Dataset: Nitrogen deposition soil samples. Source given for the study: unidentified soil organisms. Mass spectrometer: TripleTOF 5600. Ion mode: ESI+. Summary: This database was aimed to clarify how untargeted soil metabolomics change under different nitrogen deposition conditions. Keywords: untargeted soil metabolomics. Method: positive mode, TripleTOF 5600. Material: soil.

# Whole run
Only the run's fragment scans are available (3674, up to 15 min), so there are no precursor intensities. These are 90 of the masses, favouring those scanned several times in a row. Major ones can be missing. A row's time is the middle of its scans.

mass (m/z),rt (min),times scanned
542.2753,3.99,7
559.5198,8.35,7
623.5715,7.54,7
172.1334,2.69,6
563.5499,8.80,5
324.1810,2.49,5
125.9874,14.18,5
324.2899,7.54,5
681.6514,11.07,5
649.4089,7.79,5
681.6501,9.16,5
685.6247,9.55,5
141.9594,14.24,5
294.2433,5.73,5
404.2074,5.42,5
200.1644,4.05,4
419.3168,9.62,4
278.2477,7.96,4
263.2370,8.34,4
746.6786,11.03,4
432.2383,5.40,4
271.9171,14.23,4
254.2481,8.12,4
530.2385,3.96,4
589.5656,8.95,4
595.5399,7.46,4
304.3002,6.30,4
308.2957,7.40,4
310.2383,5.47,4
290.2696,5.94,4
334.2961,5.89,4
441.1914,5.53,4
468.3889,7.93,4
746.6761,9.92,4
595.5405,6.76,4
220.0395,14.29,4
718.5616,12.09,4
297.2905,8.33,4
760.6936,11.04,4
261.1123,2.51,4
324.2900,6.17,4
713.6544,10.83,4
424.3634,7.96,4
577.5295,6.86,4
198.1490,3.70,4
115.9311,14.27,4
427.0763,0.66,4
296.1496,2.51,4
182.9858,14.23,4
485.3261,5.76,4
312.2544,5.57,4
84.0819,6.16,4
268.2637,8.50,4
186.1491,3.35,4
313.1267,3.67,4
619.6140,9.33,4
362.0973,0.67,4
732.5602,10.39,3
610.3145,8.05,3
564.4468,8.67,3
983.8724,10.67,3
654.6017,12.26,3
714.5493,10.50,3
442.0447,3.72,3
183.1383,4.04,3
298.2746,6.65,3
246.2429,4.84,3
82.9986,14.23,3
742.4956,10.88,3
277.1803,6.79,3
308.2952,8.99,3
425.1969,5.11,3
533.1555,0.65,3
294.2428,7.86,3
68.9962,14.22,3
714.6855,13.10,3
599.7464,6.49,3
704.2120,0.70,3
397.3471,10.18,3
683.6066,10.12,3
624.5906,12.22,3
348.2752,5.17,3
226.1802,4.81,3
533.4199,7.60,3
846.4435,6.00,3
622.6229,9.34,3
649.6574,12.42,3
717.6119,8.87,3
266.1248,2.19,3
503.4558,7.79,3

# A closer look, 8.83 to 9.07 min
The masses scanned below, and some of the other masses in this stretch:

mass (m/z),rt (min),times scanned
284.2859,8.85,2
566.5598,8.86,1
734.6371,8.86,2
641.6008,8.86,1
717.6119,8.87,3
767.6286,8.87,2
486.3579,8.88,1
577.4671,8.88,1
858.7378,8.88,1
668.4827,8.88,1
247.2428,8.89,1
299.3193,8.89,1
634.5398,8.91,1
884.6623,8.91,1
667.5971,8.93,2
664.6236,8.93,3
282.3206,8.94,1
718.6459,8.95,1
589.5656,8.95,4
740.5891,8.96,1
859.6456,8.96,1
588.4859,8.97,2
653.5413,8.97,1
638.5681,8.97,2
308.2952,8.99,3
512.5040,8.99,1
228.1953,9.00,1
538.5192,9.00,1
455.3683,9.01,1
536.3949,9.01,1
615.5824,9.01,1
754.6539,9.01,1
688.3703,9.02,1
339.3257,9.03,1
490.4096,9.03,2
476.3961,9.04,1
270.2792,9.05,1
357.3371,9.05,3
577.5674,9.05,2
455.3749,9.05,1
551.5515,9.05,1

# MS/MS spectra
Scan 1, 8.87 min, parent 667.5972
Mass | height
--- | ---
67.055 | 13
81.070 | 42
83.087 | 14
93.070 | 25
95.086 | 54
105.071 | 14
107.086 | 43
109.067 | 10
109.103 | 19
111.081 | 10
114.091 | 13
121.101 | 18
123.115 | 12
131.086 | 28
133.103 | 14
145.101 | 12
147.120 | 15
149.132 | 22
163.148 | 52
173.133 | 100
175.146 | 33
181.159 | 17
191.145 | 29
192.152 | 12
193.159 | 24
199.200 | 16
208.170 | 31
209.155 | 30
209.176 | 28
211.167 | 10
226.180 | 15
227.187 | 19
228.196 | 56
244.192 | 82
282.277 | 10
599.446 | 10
Fragments with one fitting formula: 131.086 C10H11+, 109.103 C8H13+, 95.086 C7H11+, 93.070 C7H9+, 83.087 C6H11+, 81.070 C6H9+, 67.055 C5H7+. Tentative formulas, best first: C40H79N2O5+, score 0.29.

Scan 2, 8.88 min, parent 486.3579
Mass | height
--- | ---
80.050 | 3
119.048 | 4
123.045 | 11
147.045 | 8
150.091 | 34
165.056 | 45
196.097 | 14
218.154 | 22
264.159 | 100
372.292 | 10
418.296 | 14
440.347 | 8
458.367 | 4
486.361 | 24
Likely Melearoride A, CCCCCC1CCC(C)CCCCC(=O)N(C)C(Cc2ccc(OCC=C(C)C)cc2)C(=O)O1 (C30H47NO4, [M+H]+).
Possible structures for C30H47NO4 [M+H]+ (probability): Melearoride A, CCCCCC1CCC(C)CCCCC(=O)N(C)C(Cc2ccc(OCC=C(C)C)cc2)C(=O)O1 (74%) | other (26%)
Peaks: 486.361 C30H48NO4+ precursor | 458.367 C29H48NO3+ (CO lost) | 418.296 C25H40NO4+ (C5H8 lost) | 372.292 C24H38NO2+ | 264.159 C15H22NO3+ | 218.154 C14H20NO+ | 196.097 C10H14NO3+ | 165.056 C9H9O3+ | 150.091 C9H12NO+ | 147.045 C9H7O2+ | 123.045 C7H7O2+ | 119.048 C8H7O+

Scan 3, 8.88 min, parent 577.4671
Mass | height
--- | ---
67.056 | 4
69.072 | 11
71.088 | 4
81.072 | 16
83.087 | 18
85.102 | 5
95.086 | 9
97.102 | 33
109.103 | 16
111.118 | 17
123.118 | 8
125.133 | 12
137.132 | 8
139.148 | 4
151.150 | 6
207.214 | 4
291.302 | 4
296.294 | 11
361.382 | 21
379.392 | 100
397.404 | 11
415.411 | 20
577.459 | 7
Composition C32H65O8+; not identified further.
Peaks: 397.404 C26H53O2+ | 379.392 C26H51O+ | 151.150 C11H19+ | 139.148 C10H19+ | 137.132 C10H17+ | 125.133 C9H17+ | 123.118 C9H15+ | 111.118 C8H15+ | 109.103 C8H13+ | 97.102 C7H13+ | 95.086 C7H11+ | 85.102 C6H13+ | 83.087 C6H11+ | 81.072 C6H9+ | 67.056 C5H7+

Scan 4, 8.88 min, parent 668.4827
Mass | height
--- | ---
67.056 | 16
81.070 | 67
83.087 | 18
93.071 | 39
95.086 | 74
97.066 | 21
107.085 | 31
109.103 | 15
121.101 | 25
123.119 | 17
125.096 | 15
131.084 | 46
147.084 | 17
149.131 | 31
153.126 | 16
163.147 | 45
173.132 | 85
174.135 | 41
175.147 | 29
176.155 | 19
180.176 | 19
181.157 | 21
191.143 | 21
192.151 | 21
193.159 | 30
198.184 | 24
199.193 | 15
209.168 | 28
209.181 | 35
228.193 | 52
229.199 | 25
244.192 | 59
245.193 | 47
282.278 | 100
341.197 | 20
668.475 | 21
Ion formula probably C43H67NNaOS+.
Peaks: 341.197 C22H29OS+ | 282.278 C18H36NO+ | 245.193 C14H29OS+ | 198.184 C12H24NO+ | 193.159 C13H21O+ | 181.157 C10H22NaO+ | 180.176 C12H22N+ | 173.132 C13H17+ | 153.126 C8H18NaO+ | 147.084 C7H15OS+ | 125.096 C8H13O+ | 121.101 C9H13+ | 107.085 C8H11+ | 97.066 C6H9O+ | 95.086 C7H11+ | 93.071 C7H9+ | 83.087 C6H11+ | 81.070 C6H9+

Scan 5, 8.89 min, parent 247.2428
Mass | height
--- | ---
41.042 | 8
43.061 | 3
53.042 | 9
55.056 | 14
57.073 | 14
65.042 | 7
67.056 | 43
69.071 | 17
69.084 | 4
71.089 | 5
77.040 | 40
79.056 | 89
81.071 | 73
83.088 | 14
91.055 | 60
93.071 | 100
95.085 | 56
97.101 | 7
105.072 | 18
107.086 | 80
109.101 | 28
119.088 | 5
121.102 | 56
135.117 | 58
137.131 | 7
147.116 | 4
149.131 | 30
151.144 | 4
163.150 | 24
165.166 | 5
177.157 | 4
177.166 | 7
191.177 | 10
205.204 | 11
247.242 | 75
Composition C18H31+; not identified further.
Peaks: 247.242 C18H31+ precursor | 163.150 C12H19+ (C6H12 lost) | 147.116 C11H15+ | 135.117 C10H15+ | 121.102 C9H13+ | 109.101 C8H13+ | 107.086 C8H11+ | 105.072 C8H9+ | 97.101 C7H13+ | 95.085 C7H11+ | 93.071 C7H9+ | 91.055 C7H7+ | 81.071 C6H9+ | 77.040 C6H5+ | 69.071 C5H9+

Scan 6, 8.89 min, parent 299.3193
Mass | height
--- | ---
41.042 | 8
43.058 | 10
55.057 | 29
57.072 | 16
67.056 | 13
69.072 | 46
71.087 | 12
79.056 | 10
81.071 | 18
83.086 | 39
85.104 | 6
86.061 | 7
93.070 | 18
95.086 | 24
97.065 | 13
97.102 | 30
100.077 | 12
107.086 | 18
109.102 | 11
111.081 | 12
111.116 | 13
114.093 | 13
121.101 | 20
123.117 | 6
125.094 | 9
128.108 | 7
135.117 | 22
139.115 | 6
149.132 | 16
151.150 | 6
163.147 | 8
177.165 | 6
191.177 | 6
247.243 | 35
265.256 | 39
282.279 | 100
Fragments with one fitting formula: 97.102 C7H13+, 95.086 C7H11+, 86.061 C4H8NO+, 83.086 C6H11+, 81.071 C6H9+, 79.056 C6H7+.

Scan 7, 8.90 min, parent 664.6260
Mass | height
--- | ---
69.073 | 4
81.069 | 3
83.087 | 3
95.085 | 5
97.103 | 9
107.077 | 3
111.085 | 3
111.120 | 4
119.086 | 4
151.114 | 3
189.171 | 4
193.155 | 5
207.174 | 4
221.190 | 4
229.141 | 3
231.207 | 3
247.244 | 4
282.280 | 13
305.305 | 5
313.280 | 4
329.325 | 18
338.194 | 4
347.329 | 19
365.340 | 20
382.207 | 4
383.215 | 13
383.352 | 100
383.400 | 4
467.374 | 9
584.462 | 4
Ion formula probably C42H82NO4+. Another ion of the same compound would help confirm this.
Peaks: 383.352 C24H47O3+ | 365.340 C24H45O2+ | 347.329 C24H43O+ | 282.280 C18H36NO+ | 247.244 C18H31+ | 119.086 C9H11+ | 97.103 C7H13+ | 95.085 C7H11+

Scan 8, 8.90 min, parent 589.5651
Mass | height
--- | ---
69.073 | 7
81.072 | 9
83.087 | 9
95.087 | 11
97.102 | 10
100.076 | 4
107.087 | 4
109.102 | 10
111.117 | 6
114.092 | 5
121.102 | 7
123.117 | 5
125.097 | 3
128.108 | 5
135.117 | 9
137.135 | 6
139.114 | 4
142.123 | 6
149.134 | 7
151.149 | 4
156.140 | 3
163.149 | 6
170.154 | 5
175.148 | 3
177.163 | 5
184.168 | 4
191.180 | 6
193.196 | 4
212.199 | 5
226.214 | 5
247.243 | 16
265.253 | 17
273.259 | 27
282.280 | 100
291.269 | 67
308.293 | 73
Ion formula probably C38H73N2O2+.
Peaks: 308.293 C20H38NO+ | 291.269 C20H35O+ | 282.280 C18H36NO+ | 273.259 C20H33+ | 265.253 C18H33O+ | 247.243 C18H31+ | 212.199 C13H26NO+ | 193.196 C14H25+ | 191.180 C14H23+ | 184.168 C11H22NO+ | 177.163 C13H21+ | 170.154 C10H20NO+ | 163.149 C12H19+ | 151.149 C11H19+ | 149.134 C11H17+ | 142.123 C8H16NO+ | 135.117 C10H15+ | 128.108 C7H14NO+ | 123.117 C9H15+ | 121.102 C9H13+ | 114.092 C6H12NO+ | 111.117 C8H15+ | 109.102 C8H13+ | 107.087 C8H11+ | 97.102 C7H13+ | 95.087 C7H11+ | 83.087 C6H11+

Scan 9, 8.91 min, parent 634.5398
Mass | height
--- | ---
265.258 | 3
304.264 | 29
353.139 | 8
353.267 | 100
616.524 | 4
Ion formula probably C37H73NNaO5+. Another ion of the same compound would help confirm this.

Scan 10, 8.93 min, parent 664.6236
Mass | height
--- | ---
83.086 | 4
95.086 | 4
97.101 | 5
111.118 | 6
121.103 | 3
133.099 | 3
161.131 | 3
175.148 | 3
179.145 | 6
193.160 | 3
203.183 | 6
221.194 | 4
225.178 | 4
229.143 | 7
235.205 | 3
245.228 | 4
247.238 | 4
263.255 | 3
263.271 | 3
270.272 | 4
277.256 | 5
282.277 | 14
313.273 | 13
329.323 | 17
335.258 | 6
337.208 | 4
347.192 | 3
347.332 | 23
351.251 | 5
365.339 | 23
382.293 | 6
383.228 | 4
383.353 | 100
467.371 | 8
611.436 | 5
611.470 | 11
Composition C42H82NO4+; not identified further. Another ion of the same compound would help confirm this.
Peaks: 383.353 C24H47O3+ | 382.293 C22H40NO4+ | 365.339 C24H45O2+ | 351.251 C21H35O4+ | 347.332 C24H43O+ | 335.258 C21H35O3+ | 329.323 C24H41+ | 313.273 C19H37O3+ | 229.143 C12H21O4+ | 179.145 C12H19O+ | 111.118 C8H15+ | 97.101 C7H13+ | 83.086 C6H11+

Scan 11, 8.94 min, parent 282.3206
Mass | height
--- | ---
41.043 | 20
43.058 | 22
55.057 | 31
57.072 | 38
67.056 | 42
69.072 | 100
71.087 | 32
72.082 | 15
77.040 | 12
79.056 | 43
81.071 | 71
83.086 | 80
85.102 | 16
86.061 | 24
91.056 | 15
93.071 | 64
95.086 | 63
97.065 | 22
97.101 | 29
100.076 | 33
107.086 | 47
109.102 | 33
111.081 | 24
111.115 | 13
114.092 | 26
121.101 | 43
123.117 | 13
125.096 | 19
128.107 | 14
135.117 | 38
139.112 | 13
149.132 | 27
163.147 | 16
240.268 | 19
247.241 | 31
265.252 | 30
Fragments with one fitting formula: 81.071 C6H9+, 79.056 C6H7+, 72.082 C4H10N+, 71.087 C5H11+, 69.072 C5H9+.

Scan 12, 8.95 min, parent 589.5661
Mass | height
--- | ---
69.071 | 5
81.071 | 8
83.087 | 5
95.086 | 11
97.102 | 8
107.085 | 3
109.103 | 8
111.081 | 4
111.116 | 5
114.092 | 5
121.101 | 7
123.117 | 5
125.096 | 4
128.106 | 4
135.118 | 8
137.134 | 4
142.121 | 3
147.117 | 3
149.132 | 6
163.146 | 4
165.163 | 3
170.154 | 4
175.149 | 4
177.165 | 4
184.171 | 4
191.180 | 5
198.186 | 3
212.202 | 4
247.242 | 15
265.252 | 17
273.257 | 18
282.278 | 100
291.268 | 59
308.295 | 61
Ion formula probably C38H73N2O2+.
Peaks: 308.295 C20H38NO+ | 291.268 C20H35O+ | 282.278 C18H36NO+ | 273.257 C20H33+ | 265.252 C18H33O+ | 247.242 C18H31+ | 191.180 C14H23+ | 177.165 C13H21+ | 175.149 C13H19+ | 149.132 C11H17+ | 135.118 C10H15+ | 128.106 C7H14NO+ | 123.117 C9H15+ | 121.101 C9H13+ | 114.092 C6H12NO+ | 111.116 C8H15+ | 109.103 C8H13+ | 97.102 C7H13+ | 95.086 C7H11+ | 83.087 C6H11+ | 81.071 C6H9+ | 69.071 C5H9+

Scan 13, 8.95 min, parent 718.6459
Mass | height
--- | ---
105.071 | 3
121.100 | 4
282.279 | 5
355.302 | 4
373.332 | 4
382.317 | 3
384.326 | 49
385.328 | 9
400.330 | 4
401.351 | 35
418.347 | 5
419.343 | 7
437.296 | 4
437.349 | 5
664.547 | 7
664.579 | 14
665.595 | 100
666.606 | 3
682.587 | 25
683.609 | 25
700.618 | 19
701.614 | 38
Ion formula probably C44H84N3O4+.
Peaks: 683.609 C44H79N2O3+ (H2O + NH3 lost) | 665.595 C44H77N2O2+ (2 H2O + NH3 lost) | 418.347 C25H44N3O2+ | 373.332 C22H45O4+ | 355.302 C25H39O+ | 282.279 C18H36NO+

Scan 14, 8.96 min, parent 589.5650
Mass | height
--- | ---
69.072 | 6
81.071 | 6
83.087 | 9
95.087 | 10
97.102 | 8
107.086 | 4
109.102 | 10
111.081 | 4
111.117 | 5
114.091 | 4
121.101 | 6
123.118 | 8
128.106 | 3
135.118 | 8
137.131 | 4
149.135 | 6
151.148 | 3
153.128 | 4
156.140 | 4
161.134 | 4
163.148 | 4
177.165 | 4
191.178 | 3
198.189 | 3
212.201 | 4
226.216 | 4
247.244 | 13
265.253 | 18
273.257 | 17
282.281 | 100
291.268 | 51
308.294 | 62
Ion formula probably C38H73N2O2+.
Peaks: 308.294 C20H38NO+ | 291.268 C20H35O+ | 282.281 C18H36NO+ | 273.257 C20H33+ | 265.253 C18H33O+ | 247.244 C18H31+ | 177.165 C13H21+ | 153.128 C10H17O+ | 137.131 C10H17+ | 135.118 C10H15+ | 123.118 C9H15+ | 121.101 C9H13+ | 114.091 C6H12NO+ | 111.117 C8H15+ | 109.102 C8H13+ | 107.086 C8H11+ | 97.102 C7H13+ | 95.087 C7H11+ | 83.087 C6H11+ | 81.071 C6H9+ | 69.072 C5H9+

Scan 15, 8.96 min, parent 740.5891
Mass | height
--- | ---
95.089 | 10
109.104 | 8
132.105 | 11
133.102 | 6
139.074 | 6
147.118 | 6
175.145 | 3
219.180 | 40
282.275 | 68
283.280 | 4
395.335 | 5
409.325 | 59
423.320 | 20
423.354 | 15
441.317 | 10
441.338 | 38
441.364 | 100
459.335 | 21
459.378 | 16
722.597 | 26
Fragments with one fitting formula: 147.118 C11H15+, 133.102 C10H13+.

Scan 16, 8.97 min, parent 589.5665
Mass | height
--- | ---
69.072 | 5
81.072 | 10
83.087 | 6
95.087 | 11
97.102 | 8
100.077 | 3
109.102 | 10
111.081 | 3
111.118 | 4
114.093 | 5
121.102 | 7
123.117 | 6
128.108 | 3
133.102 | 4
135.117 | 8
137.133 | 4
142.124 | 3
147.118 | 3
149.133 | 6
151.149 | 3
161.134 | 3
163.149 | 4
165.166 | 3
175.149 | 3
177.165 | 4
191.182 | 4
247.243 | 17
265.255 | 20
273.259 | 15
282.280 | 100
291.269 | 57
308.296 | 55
Ion formula probably C38H73N2O2+.
Peaks: 308.296 C20H38NO+ | 291.269 C20H35O+ | 282.280 C18H36NO+ | 273.259 C20H33+ | 265.255 C18H33O+ | 247.243 C18H31+ | 177.165 C13H21+ | 163.149 C12H19+ | 149.133 C11H17+ | 137.133 C10H17+ | 135.117 C10H15+ | 123.117 C9H15+ | 121.102 C9H13+ | 114.093 C6H12NO+ | 109.102 C8H13+ | 97.102 C7H13+ | 95.087 C7H11+ | 83.087 C6H11+

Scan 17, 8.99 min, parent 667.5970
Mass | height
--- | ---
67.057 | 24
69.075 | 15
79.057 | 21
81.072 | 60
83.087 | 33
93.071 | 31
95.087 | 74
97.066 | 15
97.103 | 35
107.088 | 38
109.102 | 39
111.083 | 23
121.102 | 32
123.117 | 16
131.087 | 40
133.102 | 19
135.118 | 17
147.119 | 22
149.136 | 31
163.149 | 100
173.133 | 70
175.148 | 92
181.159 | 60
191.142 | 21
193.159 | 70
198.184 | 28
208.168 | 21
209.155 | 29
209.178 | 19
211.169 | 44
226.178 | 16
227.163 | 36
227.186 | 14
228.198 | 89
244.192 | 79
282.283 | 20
Fragments with one fitting formula: 163.149 C12H19+, 135.118 C10H15+, 133.102 C10H13+, 121.102 C9H13+, 109.102 C8H13+, 93.071 C7H9+, 83.087 C6H11+. Tentative formulas, best first: C40H79N2O5+, score 0.15.

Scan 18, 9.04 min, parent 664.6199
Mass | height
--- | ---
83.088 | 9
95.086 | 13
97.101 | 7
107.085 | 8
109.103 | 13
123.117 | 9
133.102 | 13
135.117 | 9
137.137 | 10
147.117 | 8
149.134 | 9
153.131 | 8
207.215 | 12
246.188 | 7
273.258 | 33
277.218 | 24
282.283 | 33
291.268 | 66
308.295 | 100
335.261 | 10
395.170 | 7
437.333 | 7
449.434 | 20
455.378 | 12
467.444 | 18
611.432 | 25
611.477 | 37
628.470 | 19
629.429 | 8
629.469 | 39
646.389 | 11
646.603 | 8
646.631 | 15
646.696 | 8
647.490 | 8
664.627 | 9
Ion formula probably C42H82NO4+. Another ion of the same compound would help confirm this.
Peaks: 664.627 C42H82NO4+ precursor | 467.444 C30H59O3+ | 449.434 C30H57O2+ | 335.261 C21H35O3+ | 308.295 C20H38NO+ | 291.268 C20H35O+ | 277.218 C18H29O2+ | 273.258 C20H33+ | 246.188 C16H24NO+ | 149.134 C11H17+ | 147.117 C11H15+ | 135.117 C10H15+ | 133.102 C10H13+ | 123.117 C9H15+ | 107.085 C8H11+ | 97.101 C7H13+ | 95.086 C7H11+

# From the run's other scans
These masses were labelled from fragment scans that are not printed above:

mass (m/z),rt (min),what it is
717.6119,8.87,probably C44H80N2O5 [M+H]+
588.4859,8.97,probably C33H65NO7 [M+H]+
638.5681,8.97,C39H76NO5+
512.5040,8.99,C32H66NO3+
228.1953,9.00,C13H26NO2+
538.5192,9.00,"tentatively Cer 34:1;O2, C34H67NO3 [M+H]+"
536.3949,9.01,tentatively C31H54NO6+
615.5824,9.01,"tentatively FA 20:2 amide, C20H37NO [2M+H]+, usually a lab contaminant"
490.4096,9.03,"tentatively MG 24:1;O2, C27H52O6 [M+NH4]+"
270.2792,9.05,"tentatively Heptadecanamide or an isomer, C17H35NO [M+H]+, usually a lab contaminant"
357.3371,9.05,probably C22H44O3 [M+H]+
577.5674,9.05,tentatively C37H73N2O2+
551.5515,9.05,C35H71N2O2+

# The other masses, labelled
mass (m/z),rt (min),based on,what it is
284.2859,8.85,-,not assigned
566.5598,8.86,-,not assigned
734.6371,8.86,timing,probably [M+NH4]+ of the molecule that gives 717.6119 (C44H80N2O5)
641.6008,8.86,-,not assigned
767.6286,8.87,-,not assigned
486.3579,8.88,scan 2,"likely Melearoride A, C30H47NO4 [M+H]+"
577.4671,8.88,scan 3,C32H65O8+
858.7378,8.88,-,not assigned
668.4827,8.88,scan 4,tentatively C43H67NNaOS+
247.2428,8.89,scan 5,C18H31+
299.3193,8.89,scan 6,not assigned
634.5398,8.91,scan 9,tentatively C37H73NNaO5+
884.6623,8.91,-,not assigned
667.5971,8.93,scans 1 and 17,not assigned
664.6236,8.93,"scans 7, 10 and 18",tentatively C42H82NO4+
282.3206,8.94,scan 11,not assigned
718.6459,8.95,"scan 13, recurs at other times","tentatively C44H84N3O4+ (perhaps background, or a peak's tail)"
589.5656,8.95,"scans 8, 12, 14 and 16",tentatively C38H73N2O2+
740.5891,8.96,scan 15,not assigned
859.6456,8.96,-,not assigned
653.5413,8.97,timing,"probably [2M+K]+ of the molecule that gives 615.5824 (tentatively FA 20:2 amide), usually a lab contaminant"
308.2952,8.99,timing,"probably [M+H]+ of the molecule that gives 615.5824 (tentatively FA 20:2 amide), usually a lab contaminant"
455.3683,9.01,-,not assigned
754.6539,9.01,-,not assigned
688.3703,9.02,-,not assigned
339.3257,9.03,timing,probably [M+H-H2O]+ of the molecule that gives 357.3371 (C22H44O3)
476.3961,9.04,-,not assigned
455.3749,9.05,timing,probably [M+H-H2O]+ of the molecule that gives 490.4096 (tentatively MG 24:1;O2)

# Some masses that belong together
- At 8.87 min, 2 masses probably come from one molecule, C44H80N2O5: 717.6119 [M+H]+ and 734.6371 [M+NH4]+.
- At 9.01 min, 3 masses probably come from one molecule, tentatively FA 20:2 amide (C20H37NO), usually a lab contaminant: 615.5824 [2M+H]+, 308.2952 [M+H]+ and 653.5413 [2M+K]+.
- At 9.03 min, 2 masses probably come from one molecule, tentatively MG 24:1;O2 (C27H52O6): 490.4096 [M+NH4]+ and 455.3749 [M+H-H2O]+.
- At 9.05 min, 2 masses probably come from one molecule, C22H44O3: 357.3371 [M+H]+ and 339.3257 [M+H-H2O]+.